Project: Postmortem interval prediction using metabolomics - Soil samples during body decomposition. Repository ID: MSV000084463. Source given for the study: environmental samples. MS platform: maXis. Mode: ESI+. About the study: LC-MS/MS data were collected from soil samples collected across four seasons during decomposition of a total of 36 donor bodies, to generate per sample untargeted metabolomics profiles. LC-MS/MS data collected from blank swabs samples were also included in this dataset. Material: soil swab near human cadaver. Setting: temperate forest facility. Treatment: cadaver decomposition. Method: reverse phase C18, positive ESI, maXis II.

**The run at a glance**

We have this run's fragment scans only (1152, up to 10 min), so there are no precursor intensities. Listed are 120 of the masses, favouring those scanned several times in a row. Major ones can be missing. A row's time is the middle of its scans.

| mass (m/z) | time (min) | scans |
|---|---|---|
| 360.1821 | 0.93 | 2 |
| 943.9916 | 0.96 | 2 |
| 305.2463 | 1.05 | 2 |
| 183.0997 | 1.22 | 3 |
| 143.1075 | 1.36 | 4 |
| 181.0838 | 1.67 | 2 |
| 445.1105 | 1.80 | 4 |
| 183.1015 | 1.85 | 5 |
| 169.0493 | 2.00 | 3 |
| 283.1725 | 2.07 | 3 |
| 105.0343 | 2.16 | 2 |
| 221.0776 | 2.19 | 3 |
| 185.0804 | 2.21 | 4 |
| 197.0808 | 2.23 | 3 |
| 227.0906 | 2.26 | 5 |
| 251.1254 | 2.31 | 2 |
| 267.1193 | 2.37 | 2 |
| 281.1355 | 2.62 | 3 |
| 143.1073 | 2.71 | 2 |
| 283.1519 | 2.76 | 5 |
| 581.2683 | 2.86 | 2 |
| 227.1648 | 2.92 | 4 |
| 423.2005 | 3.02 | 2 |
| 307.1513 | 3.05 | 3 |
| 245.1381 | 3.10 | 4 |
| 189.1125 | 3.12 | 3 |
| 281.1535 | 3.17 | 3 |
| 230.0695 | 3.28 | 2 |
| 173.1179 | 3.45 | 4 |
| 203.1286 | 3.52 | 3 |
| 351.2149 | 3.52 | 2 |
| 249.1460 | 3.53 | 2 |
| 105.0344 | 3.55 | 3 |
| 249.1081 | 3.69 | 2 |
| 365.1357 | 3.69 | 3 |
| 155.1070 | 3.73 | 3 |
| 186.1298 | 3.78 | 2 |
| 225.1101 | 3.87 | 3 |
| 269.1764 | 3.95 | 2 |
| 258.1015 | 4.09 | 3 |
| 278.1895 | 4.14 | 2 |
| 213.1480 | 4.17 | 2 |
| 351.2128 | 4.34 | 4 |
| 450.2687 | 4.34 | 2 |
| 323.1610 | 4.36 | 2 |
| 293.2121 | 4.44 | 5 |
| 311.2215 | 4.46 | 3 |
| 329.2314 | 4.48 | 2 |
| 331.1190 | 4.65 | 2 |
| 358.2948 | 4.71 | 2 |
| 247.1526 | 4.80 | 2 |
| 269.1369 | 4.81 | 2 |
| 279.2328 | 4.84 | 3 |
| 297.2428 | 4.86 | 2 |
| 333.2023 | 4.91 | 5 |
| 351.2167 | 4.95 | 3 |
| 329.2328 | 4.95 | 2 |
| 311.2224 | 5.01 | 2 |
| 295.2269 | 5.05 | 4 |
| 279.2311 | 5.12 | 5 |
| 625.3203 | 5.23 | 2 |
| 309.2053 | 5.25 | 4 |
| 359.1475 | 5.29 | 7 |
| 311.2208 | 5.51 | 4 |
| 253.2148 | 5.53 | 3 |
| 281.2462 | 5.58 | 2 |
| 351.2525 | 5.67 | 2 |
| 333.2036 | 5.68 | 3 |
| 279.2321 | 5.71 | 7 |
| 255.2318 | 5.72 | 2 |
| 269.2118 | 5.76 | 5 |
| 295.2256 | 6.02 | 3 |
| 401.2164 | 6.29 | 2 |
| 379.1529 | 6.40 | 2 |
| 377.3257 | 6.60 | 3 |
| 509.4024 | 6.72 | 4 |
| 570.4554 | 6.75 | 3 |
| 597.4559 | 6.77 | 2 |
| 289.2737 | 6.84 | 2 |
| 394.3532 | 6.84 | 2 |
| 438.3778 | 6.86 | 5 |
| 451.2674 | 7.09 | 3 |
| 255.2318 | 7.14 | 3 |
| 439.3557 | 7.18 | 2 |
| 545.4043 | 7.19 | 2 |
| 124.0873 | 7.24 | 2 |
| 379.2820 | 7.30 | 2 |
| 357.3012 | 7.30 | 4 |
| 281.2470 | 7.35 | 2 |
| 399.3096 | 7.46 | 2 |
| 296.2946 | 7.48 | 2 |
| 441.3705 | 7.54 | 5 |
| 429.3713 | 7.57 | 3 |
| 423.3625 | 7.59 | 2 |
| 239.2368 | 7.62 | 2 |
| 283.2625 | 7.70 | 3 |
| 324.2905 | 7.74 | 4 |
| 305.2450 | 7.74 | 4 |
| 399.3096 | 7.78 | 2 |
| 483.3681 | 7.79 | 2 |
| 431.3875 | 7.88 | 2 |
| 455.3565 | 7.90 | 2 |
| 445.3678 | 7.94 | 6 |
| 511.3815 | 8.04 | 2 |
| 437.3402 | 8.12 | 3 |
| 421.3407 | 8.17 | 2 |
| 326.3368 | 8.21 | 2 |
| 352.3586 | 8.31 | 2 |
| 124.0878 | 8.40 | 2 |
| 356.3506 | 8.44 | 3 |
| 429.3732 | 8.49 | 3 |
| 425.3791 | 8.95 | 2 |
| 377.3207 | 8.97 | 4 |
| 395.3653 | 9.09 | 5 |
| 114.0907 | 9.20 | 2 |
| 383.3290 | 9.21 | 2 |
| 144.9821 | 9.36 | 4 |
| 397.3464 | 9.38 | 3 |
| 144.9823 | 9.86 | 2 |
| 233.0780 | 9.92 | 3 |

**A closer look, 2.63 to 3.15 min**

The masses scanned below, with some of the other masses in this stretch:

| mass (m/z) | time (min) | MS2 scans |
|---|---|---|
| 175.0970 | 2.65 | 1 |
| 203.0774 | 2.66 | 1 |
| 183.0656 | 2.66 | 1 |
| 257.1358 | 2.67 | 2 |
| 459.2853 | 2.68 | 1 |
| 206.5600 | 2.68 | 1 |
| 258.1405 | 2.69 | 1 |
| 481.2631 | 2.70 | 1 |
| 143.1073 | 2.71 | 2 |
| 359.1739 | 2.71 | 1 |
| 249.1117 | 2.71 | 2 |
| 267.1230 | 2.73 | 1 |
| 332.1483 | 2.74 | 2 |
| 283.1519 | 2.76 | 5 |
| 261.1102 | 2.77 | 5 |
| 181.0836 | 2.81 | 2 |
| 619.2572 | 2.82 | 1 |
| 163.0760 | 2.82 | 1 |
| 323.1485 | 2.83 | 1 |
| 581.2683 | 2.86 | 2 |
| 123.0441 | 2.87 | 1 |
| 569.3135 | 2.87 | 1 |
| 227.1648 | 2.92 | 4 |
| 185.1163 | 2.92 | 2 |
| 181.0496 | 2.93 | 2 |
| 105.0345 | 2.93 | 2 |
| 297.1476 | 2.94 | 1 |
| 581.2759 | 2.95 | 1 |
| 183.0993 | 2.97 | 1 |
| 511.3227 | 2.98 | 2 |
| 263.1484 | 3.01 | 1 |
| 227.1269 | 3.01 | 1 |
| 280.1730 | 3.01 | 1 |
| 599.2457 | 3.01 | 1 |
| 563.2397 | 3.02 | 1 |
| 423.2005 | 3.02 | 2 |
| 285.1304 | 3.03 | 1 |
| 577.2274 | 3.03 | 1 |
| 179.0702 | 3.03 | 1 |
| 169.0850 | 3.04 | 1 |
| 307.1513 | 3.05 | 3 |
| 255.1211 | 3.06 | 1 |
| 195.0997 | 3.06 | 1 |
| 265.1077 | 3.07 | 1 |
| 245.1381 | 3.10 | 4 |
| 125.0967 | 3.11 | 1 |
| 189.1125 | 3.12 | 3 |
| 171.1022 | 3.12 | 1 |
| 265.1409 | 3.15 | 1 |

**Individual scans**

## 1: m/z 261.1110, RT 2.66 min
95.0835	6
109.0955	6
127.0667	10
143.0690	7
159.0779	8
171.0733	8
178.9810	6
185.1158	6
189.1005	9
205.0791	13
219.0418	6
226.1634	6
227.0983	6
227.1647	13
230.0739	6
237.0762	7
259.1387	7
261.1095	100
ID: Ion formula probably C13H18NaO4+. Another ion of the same compound would help confirm this.

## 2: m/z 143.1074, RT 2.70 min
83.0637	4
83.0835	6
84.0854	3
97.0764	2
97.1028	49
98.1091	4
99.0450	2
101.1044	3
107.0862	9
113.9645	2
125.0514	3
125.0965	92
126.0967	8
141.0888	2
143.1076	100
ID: Likely formula C8H14O2 ([M+H]+, ion C8H15O2+). Likely class: Lactones.
Possible structures for C8H14O2 [M+H]+ (probability): CCCC1CCCC(=O)O1 0.21; gamma-Octanolactone, CCCCC1CCC(=O)O1 0.12; something else 0.67
Peak formulas, by exact mass: m/z 97.1028 C7H13+ loss of CH2O2; m/z 107.0862 C8H11+ loss of 2 H2O; m/z 125.0965 C8H13O+ loss of H2O; m/z 143.1076 precursor

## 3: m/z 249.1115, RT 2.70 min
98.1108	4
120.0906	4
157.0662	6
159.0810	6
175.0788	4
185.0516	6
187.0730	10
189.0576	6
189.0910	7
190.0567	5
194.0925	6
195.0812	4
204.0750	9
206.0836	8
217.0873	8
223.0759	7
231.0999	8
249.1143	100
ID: Ion formula probably C14H17O4+.

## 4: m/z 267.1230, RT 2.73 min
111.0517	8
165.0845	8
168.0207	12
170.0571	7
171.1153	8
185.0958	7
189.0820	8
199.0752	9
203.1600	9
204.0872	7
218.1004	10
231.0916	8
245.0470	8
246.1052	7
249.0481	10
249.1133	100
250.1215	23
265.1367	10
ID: Ion formula probably C14H19O5+. Possibly formed in the source.
Peak formulas, by exact mass: m/z 171.1153 C13H15+ loss of CH4O5; m/z 185.0958 C13H13O+; m/z 199.0752 C13H11O2+; m/z 249.1133 C14H17O4+ loss of H2O

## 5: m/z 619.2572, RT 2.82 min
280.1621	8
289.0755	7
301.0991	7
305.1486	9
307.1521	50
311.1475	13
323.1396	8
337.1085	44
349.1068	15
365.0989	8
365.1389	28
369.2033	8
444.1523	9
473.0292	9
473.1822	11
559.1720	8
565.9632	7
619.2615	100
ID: Likely formula C26H44O15 ([M+Na]+, ion C26H44NaO15+). Another ion of the same compound would help confirm this.
Peak formulas, by exact mass: m/z 289.0755 C8H17O11+; m/z 349.1068 C12H22NaO10+; m/z 365.1389 C13H26NaO10+; m/z 369.2033 C23H29O4+; m/z 619.2615 precursor

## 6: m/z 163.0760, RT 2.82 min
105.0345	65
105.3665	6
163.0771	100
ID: Ion formula C10H11O2+; adduct and structure open. This scan alone may not settle the call.
Peak formulas, by exact mass: m/z 105.0345 C7H5O+ loss of C3H6O; m/z 163.0771 precursor

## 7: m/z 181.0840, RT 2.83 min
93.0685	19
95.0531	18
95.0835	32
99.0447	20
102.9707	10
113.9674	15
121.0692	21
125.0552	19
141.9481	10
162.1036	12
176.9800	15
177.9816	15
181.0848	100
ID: Ion formula probably C10H13O3+. This scan alone may not settle the call.

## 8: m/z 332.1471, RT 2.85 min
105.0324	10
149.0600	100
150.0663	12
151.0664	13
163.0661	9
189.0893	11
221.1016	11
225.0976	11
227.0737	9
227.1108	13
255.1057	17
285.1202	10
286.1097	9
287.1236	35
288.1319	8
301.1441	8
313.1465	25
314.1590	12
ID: Ion formula probably C18H22NO5+. This scan alone may not settle the call.

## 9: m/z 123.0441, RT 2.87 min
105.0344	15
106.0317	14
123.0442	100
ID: Likely formula C7H6O2 ([M+H]+, ion C7H7O2+).
Peak formulas, by exact mass: m/z 105.0344 C7H5O+ loss of H2O; m/z 123.0442 precursor

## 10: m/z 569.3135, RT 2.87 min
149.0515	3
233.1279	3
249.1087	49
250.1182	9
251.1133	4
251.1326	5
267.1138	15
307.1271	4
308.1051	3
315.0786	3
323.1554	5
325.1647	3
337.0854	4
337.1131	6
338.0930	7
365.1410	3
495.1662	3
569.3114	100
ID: [M+Na]+ of C24H50O13; best candidate, uncertain: dodecaethylene glycol, OCCOCCOCCOCCOCCOCCOCCOCCOCCOCCOCCOCCO. Likely class: Organooxygen compounds. Another ion of the same compound would help confirm this.
Peak formulas, by exact mass: m/z 337.1131 C11H22NaO10+; m/z 365.1410 C13H26NaO10+; m/z 569.3114 precursor

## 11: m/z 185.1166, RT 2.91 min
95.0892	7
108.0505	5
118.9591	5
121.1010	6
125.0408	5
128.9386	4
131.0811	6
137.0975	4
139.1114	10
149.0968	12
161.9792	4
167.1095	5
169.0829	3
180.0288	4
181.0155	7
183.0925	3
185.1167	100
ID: Likely formula C10H16O3 ([M+H]+, ion C10H17O3+).

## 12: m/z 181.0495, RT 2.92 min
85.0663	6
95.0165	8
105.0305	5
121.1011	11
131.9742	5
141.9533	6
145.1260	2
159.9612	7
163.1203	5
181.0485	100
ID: Ion formula probably C9H9O4+. This scan alone may not settle the call.

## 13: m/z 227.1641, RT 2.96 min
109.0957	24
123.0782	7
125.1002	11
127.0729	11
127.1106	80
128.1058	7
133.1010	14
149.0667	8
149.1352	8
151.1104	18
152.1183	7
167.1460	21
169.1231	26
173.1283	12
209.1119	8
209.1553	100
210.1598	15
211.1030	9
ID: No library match. Formula candidates: C13H23O3+ 0.92. Assuming C13H23O3+: assigned ions: 209.1553 C13H21O2+, 169.1231 C10H17O2+, 151.1104 C10H15O+, 133.1010 C10H13+, 127.1106 C8H15O+. Losses from the precursor: H2O to 209.1553.

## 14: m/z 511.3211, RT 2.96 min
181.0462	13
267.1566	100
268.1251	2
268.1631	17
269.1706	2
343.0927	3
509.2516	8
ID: Ion formula C26H48NaO8+; adduct and structure open.
Peak formulas, by exact mass: m/z 181.0462 C7H10NaO4+

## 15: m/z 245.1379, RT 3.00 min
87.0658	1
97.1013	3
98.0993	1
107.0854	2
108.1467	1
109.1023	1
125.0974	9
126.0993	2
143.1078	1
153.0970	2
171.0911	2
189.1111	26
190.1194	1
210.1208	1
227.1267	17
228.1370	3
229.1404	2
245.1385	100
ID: Ion formula C12H21O5+; adduct and structure open.
Peak formulas, by exact mass: m/z 97.1013 C7H13+ loss of C5H8O5; m/z 107.0854 C8H11+ loss of C4H10O5; m/z 125.0974 C8H13O+ loss of C4H8O4; m/z 143.1078 C8H15O2+ loss of C4H6O3; m/z 189.1111 C9H17O4+ loss of C3H4O; m/z 227.1267 C12H19O4+ loss of H2O; m/z 245.1385 precursor

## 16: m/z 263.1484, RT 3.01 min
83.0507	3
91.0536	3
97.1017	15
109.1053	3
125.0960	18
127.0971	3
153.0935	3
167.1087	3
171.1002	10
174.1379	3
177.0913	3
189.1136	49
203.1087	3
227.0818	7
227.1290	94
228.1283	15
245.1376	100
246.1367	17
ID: Likely formula C12H22O6 ([M+H]+, ion C12H23O6+).
Peak formulas, by exact mass: m/z 97.1017 C7H13+ loss of C5H10O6; m/z 125.0960 C8H13O+ loss of C4H10O5; m/z 171.1002 C9H15O3+ loss of C3H8O3; m/z 189.1136 C9H17O4+ loss of C3H6O2; m/z 227.1290 C12H19O4+ loss of 2 H2O; m/z 245.1376 C12H21O5+ loss of H2O

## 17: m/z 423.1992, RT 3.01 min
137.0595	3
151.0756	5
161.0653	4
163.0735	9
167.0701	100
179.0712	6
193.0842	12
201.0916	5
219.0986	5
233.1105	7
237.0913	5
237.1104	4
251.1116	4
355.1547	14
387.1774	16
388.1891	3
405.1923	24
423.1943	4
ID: [M+H]+ of C22H30O8; best candidate, uncertain: 5,5'-Dimethoxysecoisolariciresinol, COc1cc(CC(CO)C(CO)Cc2cc(OC)c(O)c(OC)c2)cc(OC)c1O. Likely class: Dibenzylbutane lignans.
Possible structures for C22H30O8 [M+H]+ (probability): 5,5'-Dimethoxysecoisolariciresinol, COc1cc(CC(CO)C(CO)Cc2cc(OC)c(O)c(OC)c2)cc(OC)c1O 0.54; something else 0.46
Peak formulas, by exact mass: m/z 151.0756 C9H11O2+; m/z 163.0735 C10H11O2+; m/z 167.0701 C9H11O3+; m/z 179.0712 C10H11O3+; m/z 193.0842 C11H13O3+; m/z 201.0916 C13H13O2+; m/z 251.1116 C10H19O7+ loss of C12H12O; m/z 355.1547 C21H23O5+; m/z 387.1774 C22H27O6+ loss of 2 H2O; m/z 405.1923 C22H29O7+ loss of H2O

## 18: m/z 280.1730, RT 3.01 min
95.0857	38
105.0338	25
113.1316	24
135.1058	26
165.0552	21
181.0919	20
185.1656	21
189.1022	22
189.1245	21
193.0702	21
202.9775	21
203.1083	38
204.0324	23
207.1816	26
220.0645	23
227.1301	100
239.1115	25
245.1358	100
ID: Ion formula probably C12H26NO6+. Another ion of the same compound would help confirm this.

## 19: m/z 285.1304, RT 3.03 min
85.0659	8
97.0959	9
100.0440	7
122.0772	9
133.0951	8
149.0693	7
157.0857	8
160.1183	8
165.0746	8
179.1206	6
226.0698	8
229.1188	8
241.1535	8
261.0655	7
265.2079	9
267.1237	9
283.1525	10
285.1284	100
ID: Appears at about the same time as scan 16, and together they fit one molecule, C12H22O6, as [M+H]+ there and [M+Na]+ here. The ion is then C12H22NaO6+.

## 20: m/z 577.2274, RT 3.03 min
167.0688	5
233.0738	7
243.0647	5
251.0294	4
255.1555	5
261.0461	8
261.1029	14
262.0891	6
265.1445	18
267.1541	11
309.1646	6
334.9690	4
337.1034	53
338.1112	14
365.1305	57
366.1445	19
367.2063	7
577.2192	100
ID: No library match. Formula candidates: C27H37N4O8S+ 0.19.

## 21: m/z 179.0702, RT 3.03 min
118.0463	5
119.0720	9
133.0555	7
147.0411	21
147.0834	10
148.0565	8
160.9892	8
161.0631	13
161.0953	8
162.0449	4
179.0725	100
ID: Ion formula C10H11O3+; adduct and structure open. This scan alone may not settle the call.

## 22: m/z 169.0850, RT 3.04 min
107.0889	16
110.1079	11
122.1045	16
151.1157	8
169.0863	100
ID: Ion formula probably C9H13O3+. Possibly formed in the source.

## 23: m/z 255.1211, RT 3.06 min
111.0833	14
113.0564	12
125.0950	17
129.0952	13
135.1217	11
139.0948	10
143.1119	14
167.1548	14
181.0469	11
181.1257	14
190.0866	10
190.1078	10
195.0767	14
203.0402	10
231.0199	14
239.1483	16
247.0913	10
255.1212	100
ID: Ion formula C11H20NaO5+; adduct and structure open. Another ion of the same compound would help confirm this.

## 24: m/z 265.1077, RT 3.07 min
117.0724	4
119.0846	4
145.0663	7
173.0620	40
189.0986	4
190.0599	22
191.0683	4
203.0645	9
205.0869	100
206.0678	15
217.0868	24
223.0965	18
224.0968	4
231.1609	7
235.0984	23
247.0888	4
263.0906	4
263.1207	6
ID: Ion formula C14H17O5+; adduct and structure open. This scan alone may not settle the call.
Peak formulas, by exact mass: m/z 119.0846 C9H11+ loss of C5H6O5; m/z 145.0663 C10H9O+ loss of C4H8O4; m/z 205.0869 C12H13O3+ loss of C2H4O2; m/z 217.0868 C13H13O3+ loss of CH4O2; m/z 223.0965 C12H15O4+ loss of C2H2O; m/z 235.0984 C13H15O4+ loss of CH2O

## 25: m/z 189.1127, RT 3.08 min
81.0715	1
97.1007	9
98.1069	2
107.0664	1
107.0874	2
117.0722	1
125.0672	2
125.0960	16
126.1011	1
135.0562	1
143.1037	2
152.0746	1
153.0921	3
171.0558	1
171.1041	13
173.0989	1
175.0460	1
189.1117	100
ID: Likely formula C9H16O4 ([M+H]+, ion C9H17O4+). This scan alone may not settle the call.
Possible structures for C9H16O4 [M+H]+ (probability): Azelaic acid, O=C(O)CCCCCCCC(=O)O 0.36; something else 0.64
Peak formulas, by exact mass: m/z 81.0715 C6H9+ loss of C3H8O4; m/z 97.1007 C7H13+ loss of C2H4O4; m/z 107.0874 C8H11+; m/z 125.0960 C8H13O+ loss of CH2O2 + H2O; m/z 153.0921 C9H13O2+ loss of 2 H2O; m/z 189.1117 precursor

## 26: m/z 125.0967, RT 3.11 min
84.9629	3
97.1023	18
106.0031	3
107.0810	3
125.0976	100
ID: Likely formula C8H12O ([M+H]+, ion C8H13O+). This scan alone may not settle the call.
Possible structures for C8H12O [M+H]+ (probability): 2,2-dimethylcyclohex-3-en-1-one, CC1(C)C=CCCC1=O 0.23; 2,3,4-trimethylcyclopent-2-en-1-one, CC1=C(C)C(C)CC1=O 0.09; 2,5-dimethylcyclohex-2-en-1-one, CC1=CCC(C)CC1=O 0.06; 4-ethyl-4-methylcyclopent-2-en-1-one, CCC1(C)C=CC(=O)C1 0.04; something else 0.58
Peak formulas, by exact mass: m/z 97.1023 C7H13+ loss of CO; m/z 125.0976 precursor

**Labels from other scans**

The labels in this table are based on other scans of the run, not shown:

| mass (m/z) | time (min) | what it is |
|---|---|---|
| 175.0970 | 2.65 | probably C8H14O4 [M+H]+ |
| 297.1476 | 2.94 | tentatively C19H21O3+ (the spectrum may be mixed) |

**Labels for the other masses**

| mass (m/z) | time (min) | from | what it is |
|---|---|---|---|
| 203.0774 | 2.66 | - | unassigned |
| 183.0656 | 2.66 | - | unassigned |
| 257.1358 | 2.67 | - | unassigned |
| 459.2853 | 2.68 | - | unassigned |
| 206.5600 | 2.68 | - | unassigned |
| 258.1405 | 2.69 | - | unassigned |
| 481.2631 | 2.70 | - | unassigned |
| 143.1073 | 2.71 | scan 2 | probably C8H14O2 [M+H]+ |
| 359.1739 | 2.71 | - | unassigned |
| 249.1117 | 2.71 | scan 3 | tentatively C14H17O4+ |
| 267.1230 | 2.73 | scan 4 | tentatively C14H19O5+ |
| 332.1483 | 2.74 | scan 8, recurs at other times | tentatively C18H22NO5+ (perhaps background, or a peak's tail) |
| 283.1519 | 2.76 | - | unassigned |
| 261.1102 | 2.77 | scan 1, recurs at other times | tentatively C13H18NaO4+ (perhaps background, or a peak's tail) |
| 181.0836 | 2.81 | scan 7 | tentatively C10H13O3+ |
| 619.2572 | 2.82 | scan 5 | probably C26H44O15 [M+Na]+ |
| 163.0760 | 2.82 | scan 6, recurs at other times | probably C10H11O2+ (perhaps background, or a peak's tail) |
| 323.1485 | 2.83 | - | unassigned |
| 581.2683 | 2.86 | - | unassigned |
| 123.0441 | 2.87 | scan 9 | probably C7H6O2 [M+H]+ |
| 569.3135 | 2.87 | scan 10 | tentatively dodecaethylene glycol, C24H50O13 [M+Na]+, usually a lab contaminant |
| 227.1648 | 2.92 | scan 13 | unassigned |
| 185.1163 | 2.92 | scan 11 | probably C10H16O3 [M+H]+ |
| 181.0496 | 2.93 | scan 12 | tentatively C9H9O4+ |
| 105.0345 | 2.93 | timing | probably [M+H-H2O]+ of the molecule that gives 123.0441 (C7H6O2) |
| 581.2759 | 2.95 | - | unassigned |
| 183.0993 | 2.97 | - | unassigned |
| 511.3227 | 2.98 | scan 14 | C26H48NaO8+ |
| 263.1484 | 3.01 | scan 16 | probably C12H22O6 [M+H]+ |
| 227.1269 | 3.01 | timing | probably [M+H-2H2O]+ of the molecule that gives 263.1484 (C12H22O6) |
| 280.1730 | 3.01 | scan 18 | tentatively C12H26NO6+ |
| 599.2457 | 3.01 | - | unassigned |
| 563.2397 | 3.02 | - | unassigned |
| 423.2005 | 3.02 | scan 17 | tentatively 5,5'-Dimethoxysecoisolariciresinol, C22H30O8 [M+H]+ |
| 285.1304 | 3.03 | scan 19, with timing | probably [M+Na]+ of the molecule that gives 263.1484 (C12H22O6) |
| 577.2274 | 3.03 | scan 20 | unassigned |
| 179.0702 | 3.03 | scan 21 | probably C10H11O3+ |
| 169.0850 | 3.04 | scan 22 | tentatively C9H13O3+ |
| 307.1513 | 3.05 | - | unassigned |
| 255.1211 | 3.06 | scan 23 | probably C11H20NaO5+ |
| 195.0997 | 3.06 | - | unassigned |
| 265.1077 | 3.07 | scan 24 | probably C14H17O5+ |
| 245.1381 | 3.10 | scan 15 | C12H21O5+ |
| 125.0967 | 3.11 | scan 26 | probably C8H12O [M+H]+ |
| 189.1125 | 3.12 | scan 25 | probably C9H16O4 [M+H]+ |
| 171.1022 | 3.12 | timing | probably [M+H-H2O]+ of the molecule that gives 189.1125 (C9H16O4) |
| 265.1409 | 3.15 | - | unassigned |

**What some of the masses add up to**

- At 2.87 min, 2 masses probably come from one molecule, C7H6O2: 123.0441 [M+H]+ and 105.0345 [M+H-H2O]+.
- At 3.01 min, 3 masses probably come from one molecule, C12H22O6: 263.1484 [M+H]+, 285.1304 [M+Na]+ and 227.1269 [M+H-2H2O]+.
- At 3.12 min, 2 masses probably come from one molecule, C9H16O4: 189.1125 [M+H]+ and 171.1022 [M+H-H2O]+.